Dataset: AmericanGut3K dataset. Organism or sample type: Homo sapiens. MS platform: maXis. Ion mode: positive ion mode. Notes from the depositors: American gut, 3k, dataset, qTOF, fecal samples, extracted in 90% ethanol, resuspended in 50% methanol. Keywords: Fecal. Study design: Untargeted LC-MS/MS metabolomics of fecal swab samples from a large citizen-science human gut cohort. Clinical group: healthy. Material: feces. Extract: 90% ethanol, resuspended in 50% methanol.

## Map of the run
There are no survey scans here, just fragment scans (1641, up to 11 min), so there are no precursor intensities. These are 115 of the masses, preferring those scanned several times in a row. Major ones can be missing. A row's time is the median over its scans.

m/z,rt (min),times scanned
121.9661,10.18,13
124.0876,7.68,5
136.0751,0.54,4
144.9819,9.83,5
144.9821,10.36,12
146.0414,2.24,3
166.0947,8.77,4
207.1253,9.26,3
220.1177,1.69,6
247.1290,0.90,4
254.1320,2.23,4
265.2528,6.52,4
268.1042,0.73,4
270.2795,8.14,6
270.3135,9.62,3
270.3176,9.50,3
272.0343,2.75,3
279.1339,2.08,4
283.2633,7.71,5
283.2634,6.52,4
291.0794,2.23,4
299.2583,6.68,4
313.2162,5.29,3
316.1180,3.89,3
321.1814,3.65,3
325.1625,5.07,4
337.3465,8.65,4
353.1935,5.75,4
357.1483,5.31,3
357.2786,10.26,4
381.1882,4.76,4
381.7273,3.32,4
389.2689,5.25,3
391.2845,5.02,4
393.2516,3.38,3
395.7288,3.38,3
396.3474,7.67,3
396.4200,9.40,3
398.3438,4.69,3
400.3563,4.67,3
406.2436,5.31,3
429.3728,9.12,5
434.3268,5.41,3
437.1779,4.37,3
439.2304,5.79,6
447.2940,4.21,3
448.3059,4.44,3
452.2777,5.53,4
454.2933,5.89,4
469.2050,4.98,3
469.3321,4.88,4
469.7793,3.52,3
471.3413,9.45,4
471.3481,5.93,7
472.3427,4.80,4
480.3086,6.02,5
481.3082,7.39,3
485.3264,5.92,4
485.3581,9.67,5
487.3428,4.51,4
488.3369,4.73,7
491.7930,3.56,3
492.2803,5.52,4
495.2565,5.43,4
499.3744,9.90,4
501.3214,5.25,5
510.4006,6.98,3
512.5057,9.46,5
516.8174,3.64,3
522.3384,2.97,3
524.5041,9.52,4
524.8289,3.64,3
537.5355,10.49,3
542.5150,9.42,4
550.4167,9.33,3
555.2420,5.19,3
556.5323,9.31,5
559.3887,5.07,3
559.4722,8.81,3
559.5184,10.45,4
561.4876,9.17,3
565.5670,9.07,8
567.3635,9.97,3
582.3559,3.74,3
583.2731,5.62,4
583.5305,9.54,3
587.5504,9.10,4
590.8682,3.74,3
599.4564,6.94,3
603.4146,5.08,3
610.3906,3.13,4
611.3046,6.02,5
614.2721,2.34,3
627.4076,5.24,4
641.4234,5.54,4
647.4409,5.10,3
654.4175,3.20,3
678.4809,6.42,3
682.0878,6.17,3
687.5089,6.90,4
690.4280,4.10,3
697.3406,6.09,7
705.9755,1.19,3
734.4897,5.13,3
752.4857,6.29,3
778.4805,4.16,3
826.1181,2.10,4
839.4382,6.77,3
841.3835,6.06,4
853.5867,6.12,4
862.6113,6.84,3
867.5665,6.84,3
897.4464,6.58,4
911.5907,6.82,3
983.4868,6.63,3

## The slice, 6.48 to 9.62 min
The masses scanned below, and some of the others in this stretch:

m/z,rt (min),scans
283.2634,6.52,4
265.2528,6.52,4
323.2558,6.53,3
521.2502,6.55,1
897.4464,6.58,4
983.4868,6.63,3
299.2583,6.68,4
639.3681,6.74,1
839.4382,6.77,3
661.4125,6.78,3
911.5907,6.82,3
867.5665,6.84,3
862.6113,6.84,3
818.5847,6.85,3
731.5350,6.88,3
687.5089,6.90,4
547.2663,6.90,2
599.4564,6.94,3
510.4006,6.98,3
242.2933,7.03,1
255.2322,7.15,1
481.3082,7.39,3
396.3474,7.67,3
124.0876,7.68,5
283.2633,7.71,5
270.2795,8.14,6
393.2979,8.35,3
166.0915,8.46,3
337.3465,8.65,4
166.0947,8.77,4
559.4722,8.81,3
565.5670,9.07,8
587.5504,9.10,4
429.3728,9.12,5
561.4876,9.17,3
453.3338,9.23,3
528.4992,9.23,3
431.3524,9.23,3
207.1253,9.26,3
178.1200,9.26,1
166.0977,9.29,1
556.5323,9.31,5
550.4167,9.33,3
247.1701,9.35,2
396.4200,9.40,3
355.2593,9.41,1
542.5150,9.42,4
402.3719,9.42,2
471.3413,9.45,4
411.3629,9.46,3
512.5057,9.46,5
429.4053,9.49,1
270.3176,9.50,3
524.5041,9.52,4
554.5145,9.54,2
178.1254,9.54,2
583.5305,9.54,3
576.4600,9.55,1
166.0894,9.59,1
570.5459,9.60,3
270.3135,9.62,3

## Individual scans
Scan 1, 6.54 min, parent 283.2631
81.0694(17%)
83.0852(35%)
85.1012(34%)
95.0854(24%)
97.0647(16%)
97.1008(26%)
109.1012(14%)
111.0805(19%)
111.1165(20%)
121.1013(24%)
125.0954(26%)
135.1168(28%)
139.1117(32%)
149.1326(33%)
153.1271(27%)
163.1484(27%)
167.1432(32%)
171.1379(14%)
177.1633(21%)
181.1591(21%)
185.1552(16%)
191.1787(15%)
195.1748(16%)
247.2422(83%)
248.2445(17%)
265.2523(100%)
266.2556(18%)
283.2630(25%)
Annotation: Ion formula C18H35O2+; adduct and structure open.
Annotated peaks: 81.0694 C6H9+ | 83.0852 C6H11+ | 85.1012 C6H13+ | 95.0854 C7H11+ | 97.0647 C6H9O+ | 97.1008 C7H13+ | 109.1012 C8H13+ | 111.0805 C7H11O+ | 111.1165 C8H15+ | 121.1013 C9H13+ | 125.0954 C8H13O+ | 135.1168 C10H15+ | 139.1117 C9H15O+ | 149.1326 C11H17+ | 153.1271 C10H17O+ | 167.1432 C11H19O+ | 171.1379 C10H19O2+ | 181.1591 C12H21O+ | 195.1748 C13H23O+ (C5H12O lost) | 247.2422 C18H31+ (2 H2O lost) | 265.2523 C18H33O+ (H2O lost) | 283.2630 C18H35O2+ precursor

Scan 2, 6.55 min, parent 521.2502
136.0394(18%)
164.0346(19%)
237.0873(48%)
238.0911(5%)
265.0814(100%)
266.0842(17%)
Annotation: [M+H]+ of Antimycin A3 (C26H36N2O9); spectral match. CCCCC1C(=O)OC(C)C(NC(=O)c2cccc(NC=O)c2O)C(=O)OC(C)C1OC(=O)CC(C)C.
Annotated peaks: 136.0394 C7H6NO2+ | 164.0346 C8H6NO3+ | 237.0873 C11H13N2O4+ | 265.0814 C12H13N2O5+

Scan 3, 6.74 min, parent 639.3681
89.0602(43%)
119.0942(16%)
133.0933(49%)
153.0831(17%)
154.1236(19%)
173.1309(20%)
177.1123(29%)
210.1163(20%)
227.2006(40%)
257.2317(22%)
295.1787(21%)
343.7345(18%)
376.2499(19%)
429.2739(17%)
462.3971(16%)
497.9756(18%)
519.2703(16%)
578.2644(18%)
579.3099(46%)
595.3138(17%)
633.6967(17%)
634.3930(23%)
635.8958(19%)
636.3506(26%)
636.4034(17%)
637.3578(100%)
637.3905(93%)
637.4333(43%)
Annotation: By mass alone: 154.1236 C9H16NO+, 89.0602 C4H9O2+. Commonly read as 89.0602 (polyethylene glycol unit), though other structures fit. Formula: undetermined. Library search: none.

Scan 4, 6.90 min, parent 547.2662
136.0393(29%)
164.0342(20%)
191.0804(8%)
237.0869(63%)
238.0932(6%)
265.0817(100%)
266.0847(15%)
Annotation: Ion formula C28H39N2O9+; adduct and structure open.
Annotated peaks: 136.0393 C7H6NO2+ | 164.0342 C8H6NO3+ | 191.0804 C10H11N2O2+ | 237.0869 C11H13N2O4+ | 265.0817 C12H13N2O5+

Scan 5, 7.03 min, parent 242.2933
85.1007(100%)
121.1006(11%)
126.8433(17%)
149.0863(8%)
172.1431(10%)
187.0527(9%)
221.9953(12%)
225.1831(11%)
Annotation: Formula: undetermined. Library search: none.

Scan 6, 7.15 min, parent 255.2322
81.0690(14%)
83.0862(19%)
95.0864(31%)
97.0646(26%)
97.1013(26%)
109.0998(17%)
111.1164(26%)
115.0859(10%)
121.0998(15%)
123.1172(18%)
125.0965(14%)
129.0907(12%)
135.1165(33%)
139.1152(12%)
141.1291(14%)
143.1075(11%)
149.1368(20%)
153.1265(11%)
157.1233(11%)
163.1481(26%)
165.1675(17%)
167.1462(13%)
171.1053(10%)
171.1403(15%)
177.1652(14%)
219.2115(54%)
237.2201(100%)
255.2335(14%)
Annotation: Ion formula C16H31O2+; adduct and structure open.
Annotated peaks: 81.0690 C6H9+ | 83.0862 C6H11+ | 95.0864 C7H11+ | 97.0646 C6H9O+ | 97.1013 C7H13+ | 111.1164 C8H15+ | 123.1172 C9H15+ | 125.0965 C8H13O+ | 129.0907 C7H13O2+ | 135.1165 C10H15+ | 143.1075 C8H15O2+ | 153.1265 C10H17O+ | 157.1233 C9H17O2+ (C7H14 lost) | 219.2115 C16H27+ (2 H2O lost) | 237.2201 C16H29O+ (H2O lost) | 255.2335 C16H31O2+ precursor

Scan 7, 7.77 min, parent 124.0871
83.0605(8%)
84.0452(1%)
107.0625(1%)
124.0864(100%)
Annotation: Ion formula C6H10N3+; adduct and structure open.
Annotated peaks: 83.0605 C4H7N2+ (C2H3N lost) | 124.0864 C6H10N3+ precursor

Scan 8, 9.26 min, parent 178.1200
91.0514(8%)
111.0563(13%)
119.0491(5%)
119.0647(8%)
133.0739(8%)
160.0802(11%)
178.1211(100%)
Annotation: Ion formula probably C9H17NNaO+. A better scan would help confirm this.

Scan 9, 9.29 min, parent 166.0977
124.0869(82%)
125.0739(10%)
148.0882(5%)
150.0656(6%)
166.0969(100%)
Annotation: C8H12N3O+; most likely C8H11N3O as [M+H]+. No structure assigned. A better scan would help confirm this.
Annotated peaks: 124.0869 C6H10N3+ (C2H2O lost) | 150.0656 C7H8N3O+ (CH4 lost) | 166.0969 C8H12N3O+ precursor
Candidates for C8H11N3O [M+H]+, with the chance of each: CC(=O)Nc1cnc(C)nc1C (in silico), p=6% | N-(2,5-dimethylpyrimidin-4-yl)acetamide, CC(=O)Nc1nc(C)ncc1C (in silico), p=5% | N-(4,6-dimethylpyrimidin-2-yl)acetamide, CC(=O)Nc1nc(C)cc(C)n1, p=5% | 1-(4,6-dimethyl-1,3,5-triazin-2-yl)propan-2-one, CC(=O)Cc1nc(C)nc(C)n1, p=5% | not listed, p=79%

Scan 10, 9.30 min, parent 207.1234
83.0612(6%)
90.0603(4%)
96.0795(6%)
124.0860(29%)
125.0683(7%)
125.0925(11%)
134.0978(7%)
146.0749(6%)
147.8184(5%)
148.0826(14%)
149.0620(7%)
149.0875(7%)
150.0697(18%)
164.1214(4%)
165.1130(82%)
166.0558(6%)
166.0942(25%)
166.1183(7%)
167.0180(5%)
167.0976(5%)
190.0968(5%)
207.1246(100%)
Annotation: Ion formula C10H15N4O+; adduct and structure open. A better scan would help confirm this.
Annotated peaks: 83.0612 C4H7N2+ | 124.0860 C6H10N3+ (C4H5NO lost) | 165.1130 C8H13N4+ (C2H2O lost) | 190.0968 C10H12N3O+ (NH3 lost) | 207.1246 C10H15N4O+ precursor

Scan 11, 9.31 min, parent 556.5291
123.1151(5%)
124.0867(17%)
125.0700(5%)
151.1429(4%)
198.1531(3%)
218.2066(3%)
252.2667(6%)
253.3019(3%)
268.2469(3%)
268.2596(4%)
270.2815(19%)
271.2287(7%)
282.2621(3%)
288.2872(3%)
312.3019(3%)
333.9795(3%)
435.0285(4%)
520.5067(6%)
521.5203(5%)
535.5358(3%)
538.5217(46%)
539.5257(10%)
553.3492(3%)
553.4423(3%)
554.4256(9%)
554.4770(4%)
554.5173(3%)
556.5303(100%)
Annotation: Ion formula C34H70NO4+; adduct and structure open. A better scan would help confirm this.

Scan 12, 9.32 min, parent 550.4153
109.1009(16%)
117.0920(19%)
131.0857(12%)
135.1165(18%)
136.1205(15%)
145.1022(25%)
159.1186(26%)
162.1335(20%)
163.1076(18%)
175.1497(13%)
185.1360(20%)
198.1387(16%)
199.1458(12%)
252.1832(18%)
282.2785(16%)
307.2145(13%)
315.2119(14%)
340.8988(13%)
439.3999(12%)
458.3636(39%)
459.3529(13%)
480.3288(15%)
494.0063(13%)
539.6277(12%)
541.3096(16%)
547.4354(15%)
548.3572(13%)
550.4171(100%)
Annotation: Precursor loses C3H9NO2 to 459.3529. By mass alone: 163.1076 C6H15N2O3+, 145.1022 C11H13+, 135.1165 C10H15+, 131.0857 C10H11+, 117.0920 C6H13O2+, 109.1009 C8H13+. Formula: undetermined. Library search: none.

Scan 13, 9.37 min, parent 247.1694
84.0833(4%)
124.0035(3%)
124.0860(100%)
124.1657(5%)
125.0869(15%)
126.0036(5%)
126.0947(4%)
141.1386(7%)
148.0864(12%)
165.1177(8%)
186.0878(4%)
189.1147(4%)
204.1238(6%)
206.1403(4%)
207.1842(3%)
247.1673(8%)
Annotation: Ion formula probably C16H23O2+. A better scan would help confirm this. Much of the strong signal is not assigned to this ion.

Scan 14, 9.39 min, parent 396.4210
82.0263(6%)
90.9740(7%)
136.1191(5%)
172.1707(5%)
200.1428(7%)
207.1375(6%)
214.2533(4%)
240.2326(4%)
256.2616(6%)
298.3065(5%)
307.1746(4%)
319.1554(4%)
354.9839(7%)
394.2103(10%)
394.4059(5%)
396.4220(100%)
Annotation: Ion formula probably C26H54NO+. A better scan would help confirm this.

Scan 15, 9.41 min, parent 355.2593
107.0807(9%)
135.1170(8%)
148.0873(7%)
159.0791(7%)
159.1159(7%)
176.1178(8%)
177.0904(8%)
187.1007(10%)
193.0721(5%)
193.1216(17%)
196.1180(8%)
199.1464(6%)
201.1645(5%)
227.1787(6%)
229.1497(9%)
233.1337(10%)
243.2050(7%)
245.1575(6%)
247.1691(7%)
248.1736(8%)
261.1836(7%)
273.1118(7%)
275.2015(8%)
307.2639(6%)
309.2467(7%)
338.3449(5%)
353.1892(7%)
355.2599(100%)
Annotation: Ion formula probably C22H36NaO2+. A better scan would help confirm this.
Annotated peaks: 135.1170 C10H15+ | 148.0873 C10H12O+• | 159.0791 C9H12NaO+ | 159.1159 C12H15+ | 177.0904 C11H13O2+ | 193.1216 C12H17O2+ | 201.1645 C15H21+ | 227.1787 C17H23+ | 247.1691 C16H23O2+ | 275.2015 C18H27O2+ (C4H9Na lost) | 307.2639 C20H35O2+ (C2HNa lost) | 355.2599 C22H36NaO2+ precursor
Candidates for C22H36O2 [M+Na]+, with the chance of each: Ganaxolone, CC(=O)C1CCC2C3CCC4CC(C)(O)CCC4(C)C3CCC12C, p=24% | not listed, p=76%

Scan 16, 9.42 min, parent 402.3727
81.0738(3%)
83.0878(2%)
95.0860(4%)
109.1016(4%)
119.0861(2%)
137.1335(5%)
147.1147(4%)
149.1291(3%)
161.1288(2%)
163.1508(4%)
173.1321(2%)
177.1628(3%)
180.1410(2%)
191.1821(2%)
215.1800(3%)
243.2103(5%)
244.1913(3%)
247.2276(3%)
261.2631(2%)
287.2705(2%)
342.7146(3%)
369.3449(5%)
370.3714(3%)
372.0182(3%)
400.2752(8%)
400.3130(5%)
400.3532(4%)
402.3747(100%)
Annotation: Ion formula probably C27H48NO+. A better scan would help confirm this.

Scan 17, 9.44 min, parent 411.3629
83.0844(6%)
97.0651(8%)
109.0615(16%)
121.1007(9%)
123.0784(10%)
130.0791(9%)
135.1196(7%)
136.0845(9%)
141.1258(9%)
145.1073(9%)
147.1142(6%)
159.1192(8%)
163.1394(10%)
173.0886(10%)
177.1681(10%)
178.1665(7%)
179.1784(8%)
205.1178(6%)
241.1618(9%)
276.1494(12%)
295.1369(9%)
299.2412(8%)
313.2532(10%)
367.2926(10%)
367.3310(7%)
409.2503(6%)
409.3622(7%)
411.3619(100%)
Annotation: Ion formula probably C29H47O+. A better scan would help confirm this.

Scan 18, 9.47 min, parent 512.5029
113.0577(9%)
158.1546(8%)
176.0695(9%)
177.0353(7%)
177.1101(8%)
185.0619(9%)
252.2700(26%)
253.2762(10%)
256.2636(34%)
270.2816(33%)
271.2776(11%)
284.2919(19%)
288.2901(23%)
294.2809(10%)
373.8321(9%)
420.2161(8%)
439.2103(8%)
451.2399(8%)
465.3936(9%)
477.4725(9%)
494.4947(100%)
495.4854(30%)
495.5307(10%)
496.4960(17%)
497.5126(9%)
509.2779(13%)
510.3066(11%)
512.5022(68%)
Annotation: C32H66NO3+; most likely C32H65NO3 as [M+H]+. No structure assigned.
Annotated peaks: 158.1546 C9H20NO+ | 252.2700 C17H34N+ | 256.2636 C16H34NO+ | 288.2901 C17H38NO2+ | 494.4947 C32H64NO2+ (H2O lost) | 512.5022 C32H66NO3+ precursor

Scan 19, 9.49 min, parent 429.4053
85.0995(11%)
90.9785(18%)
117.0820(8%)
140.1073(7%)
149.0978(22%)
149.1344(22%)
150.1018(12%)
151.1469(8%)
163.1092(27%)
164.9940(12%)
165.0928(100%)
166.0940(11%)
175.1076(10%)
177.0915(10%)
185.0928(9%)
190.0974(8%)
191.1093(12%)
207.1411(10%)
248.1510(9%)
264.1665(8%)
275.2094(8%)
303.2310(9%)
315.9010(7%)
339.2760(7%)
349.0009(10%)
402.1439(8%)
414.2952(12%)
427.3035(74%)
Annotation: By mass alone: 150.1018 C8H12N3+, 140.1073 C8H14NO+. Formula: undetermined. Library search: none.

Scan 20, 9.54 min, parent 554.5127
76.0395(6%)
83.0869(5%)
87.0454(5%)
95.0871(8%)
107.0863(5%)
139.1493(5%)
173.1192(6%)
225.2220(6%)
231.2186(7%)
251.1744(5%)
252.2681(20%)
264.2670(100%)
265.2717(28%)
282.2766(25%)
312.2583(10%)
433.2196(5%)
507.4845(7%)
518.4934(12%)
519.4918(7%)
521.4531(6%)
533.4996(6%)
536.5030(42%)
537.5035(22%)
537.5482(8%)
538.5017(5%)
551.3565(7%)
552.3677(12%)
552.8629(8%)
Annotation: C34H68NO4+; most likely C34H67NO4 as [M+H]+. No structure assigned.
Annotated peaks: 76.0395 C2H6NO2+ | 107.0863 C8H11+ | 225.2220 C15H29O+ | 252.2681 C17H34N+ | 264.2670 C18H34N+ | 518.4934 C34H64NO2+ (2 H2O lost) | 536.5030 C34H66NO3+ (H2O lost)

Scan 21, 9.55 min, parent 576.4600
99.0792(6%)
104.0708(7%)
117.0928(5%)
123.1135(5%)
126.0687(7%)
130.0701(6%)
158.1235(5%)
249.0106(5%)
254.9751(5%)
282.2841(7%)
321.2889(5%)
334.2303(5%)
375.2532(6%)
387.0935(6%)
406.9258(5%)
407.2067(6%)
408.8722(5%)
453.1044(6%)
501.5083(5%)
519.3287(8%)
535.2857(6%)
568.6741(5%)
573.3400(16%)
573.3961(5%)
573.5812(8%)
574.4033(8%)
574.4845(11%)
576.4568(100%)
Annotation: Ion formula probably C33H63NNaO5+. This ion alone may not settle the call.

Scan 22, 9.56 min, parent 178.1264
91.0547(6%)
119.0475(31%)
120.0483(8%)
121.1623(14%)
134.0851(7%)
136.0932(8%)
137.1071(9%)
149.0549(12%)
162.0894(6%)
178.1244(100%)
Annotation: Formula: undetermined. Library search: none.

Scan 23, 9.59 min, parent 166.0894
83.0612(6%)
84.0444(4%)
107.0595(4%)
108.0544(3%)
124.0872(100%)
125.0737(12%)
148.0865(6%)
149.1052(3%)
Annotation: Formula: undetermined. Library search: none.

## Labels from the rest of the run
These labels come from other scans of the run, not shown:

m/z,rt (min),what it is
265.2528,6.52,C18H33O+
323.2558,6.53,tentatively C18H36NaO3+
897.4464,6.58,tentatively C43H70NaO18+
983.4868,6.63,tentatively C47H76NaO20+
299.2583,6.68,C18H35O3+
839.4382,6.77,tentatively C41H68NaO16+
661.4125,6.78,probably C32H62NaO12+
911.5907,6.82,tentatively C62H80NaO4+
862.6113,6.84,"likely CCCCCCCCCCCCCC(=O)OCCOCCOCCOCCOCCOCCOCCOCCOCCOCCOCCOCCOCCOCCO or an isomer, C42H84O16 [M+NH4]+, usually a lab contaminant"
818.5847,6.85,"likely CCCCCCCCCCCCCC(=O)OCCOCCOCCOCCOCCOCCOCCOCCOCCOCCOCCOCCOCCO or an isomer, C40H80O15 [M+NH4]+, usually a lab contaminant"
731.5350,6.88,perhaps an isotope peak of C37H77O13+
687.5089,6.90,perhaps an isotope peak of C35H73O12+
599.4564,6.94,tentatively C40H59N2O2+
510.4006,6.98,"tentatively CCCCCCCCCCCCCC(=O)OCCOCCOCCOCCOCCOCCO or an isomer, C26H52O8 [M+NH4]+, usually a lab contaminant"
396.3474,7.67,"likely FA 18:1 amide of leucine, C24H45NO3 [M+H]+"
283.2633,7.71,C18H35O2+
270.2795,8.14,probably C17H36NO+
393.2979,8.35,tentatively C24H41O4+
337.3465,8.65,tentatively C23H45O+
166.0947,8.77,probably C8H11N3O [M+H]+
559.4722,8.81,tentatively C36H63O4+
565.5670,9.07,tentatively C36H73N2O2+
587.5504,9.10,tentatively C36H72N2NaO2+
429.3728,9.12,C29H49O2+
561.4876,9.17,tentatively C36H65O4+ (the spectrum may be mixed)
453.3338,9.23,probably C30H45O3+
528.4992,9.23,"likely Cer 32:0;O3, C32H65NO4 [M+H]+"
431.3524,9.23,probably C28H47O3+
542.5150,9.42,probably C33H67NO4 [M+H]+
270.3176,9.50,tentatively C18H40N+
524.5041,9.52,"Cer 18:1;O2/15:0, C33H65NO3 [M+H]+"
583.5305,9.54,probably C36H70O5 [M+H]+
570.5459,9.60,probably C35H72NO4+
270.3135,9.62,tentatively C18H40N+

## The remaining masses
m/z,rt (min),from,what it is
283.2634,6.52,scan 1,C18H35O2+
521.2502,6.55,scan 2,"putatively Antimycin A3, C26H36N2O9 [M+H]+"
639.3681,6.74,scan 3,unknown
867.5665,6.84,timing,"probably [M+Na]+ of the molecule that gives 862.6113 (C42H84O16), usually a lab contaminant"
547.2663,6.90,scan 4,C28H39N2O9+
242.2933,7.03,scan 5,unknown
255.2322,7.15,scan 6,C16H31O2+
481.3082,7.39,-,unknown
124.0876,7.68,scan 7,C6H10N3+
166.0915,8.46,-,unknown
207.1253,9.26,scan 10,probably C10H15N4O+
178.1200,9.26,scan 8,tentatively C9H17NNaO+
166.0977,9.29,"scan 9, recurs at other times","probably C8H11N3O [M+H]+ (perhaps background, or a peak's tail)"
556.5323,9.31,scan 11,probably C34H70NO4+
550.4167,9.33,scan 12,unknown
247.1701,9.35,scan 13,tentatively C16H23O2+ (the spectrum may be mixed)
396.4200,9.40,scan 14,tentatively C26H54NO+
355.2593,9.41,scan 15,tentatively C22H36NaO2+
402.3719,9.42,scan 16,tentatively C27H48NO+
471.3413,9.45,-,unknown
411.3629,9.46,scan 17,tentatively C29H47O+
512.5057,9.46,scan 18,probably C32H65NO3 [M+H]+
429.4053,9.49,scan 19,unknown
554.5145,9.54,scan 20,probably C34H67NO4 [M+H]+
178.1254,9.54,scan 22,unknown
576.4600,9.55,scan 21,tentatively C33H63NNaO5+
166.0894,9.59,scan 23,unknown

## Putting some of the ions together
- At 6.84 min, 2 masses probably come from one molecule, likely CCCCCCCCCCCCCC(=O)OCCOCCOCCOCCOCCOCCOCCOCCOCCOCCOCCOCCOCCOCCO or an isomer (C42H84O16), usually a lab contaminant: 862.6113 [M+NH4]+ and 867.5665 [M+Na]+.